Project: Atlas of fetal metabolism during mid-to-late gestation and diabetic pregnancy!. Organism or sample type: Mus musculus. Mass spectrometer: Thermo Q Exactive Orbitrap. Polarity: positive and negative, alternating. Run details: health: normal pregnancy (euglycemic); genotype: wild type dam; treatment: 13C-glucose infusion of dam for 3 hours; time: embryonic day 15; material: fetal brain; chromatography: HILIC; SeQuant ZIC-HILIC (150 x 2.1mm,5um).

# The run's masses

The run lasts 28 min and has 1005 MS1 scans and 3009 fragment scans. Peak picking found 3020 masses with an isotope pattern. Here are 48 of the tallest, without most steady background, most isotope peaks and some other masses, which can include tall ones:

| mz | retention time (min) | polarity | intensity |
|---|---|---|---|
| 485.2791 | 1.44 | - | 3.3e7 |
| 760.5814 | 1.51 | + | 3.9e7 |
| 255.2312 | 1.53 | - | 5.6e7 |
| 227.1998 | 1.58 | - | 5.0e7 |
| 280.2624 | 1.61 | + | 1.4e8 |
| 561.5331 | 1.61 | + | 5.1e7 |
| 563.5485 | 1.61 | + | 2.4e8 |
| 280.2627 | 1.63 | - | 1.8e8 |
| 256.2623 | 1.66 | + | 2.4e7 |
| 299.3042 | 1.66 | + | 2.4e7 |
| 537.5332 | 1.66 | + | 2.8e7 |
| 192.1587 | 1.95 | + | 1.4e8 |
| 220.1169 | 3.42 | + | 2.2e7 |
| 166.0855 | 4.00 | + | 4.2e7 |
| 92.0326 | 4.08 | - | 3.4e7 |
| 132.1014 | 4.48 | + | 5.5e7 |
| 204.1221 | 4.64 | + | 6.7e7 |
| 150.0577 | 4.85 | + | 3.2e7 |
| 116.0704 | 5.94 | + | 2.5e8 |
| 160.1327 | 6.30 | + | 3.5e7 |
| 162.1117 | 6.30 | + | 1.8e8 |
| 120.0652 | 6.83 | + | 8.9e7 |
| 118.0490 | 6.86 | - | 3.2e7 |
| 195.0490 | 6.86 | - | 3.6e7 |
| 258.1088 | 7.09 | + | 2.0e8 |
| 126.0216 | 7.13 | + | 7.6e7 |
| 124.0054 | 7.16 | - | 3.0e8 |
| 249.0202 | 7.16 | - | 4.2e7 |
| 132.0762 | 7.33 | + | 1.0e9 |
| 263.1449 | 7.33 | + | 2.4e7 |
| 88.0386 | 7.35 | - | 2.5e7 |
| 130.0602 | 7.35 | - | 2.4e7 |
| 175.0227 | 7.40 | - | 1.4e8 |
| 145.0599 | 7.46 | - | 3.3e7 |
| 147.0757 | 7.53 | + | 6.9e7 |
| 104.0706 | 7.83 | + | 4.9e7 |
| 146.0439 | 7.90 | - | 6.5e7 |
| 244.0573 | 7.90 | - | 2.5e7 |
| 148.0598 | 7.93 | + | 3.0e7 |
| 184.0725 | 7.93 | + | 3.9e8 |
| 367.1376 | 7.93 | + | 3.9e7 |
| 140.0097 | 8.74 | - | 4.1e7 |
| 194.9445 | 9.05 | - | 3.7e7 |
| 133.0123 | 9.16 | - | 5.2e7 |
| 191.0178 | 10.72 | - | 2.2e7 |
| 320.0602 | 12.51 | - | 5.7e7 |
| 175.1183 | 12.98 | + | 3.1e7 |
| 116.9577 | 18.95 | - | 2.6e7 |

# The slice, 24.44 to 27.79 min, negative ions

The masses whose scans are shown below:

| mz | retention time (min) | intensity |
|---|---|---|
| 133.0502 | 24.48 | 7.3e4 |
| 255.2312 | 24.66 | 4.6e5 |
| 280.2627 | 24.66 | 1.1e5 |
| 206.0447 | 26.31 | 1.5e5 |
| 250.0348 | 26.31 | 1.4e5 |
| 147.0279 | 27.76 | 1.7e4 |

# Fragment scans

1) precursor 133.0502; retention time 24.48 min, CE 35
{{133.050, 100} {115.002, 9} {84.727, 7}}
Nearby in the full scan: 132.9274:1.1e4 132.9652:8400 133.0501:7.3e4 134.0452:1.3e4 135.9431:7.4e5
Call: The ion is C5H9O4-. A better scan would help confirm this.

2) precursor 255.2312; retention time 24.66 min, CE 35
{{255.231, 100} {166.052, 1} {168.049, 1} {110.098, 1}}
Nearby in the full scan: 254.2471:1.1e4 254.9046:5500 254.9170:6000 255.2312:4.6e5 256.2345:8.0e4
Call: Ion formula probably C16H31O2-.

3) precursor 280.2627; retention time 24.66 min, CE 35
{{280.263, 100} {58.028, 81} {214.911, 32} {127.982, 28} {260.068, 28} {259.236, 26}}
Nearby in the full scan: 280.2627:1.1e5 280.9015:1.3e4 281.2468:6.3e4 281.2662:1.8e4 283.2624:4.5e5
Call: Ion formula probably C18H34NO-. A better scan would help confirm this. Much of the strong signal is not assigned to this ion.

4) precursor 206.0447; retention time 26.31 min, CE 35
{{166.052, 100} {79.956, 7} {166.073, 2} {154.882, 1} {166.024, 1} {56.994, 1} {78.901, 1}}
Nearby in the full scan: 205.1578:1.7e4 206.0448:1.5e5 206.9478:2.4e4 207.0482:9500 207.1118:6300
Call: Candidate ion formulas, none certain: C10H8NO4- 0.46.

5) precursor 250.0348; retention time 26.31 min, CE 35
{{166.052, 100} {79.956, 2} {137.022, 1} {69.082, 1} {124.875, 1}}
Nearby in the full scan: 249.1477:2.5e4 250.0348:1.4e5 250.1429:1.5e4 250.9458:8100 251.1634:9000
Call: Candidate ion formulas, none certain: C11H8NO6- 0.88. Top candidate: [M-H]- of C11H9NO6.

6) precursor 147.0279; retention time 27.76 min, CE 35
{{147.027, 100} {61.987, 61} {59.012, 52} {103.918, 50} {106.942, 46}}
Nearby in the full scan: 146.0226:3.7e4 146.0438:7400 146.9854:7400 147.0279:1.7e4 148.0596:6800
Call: Likely inorganic or metal-containing ion. (p = 0.65) The spectrum may be mixed.

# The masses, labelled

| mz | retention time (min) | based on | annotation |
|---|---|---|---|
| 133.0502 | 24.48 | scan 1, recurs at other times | probably C5H9O4- (perhaps background, or a peak's tail) |
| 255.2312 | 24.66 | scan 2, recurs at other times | tentatively C16H31O2- (perhaps background, or a peak's tail) |
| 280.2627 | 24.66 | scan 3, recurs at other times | tentatively C18H34NO- (the spectrum may be mixed) (perhaps background, or a peak's tail) |
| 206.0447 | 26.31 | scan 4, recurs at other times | unlabelled (perhaps background, or a peak's tail) |
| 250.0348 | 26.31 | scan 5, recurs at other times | unlabelled (perhaps background, or a peak's tail) |
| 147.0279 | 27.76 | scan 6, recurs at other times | probably an inorganic or metal-containing ion (perhaps background, or a peak's tail) |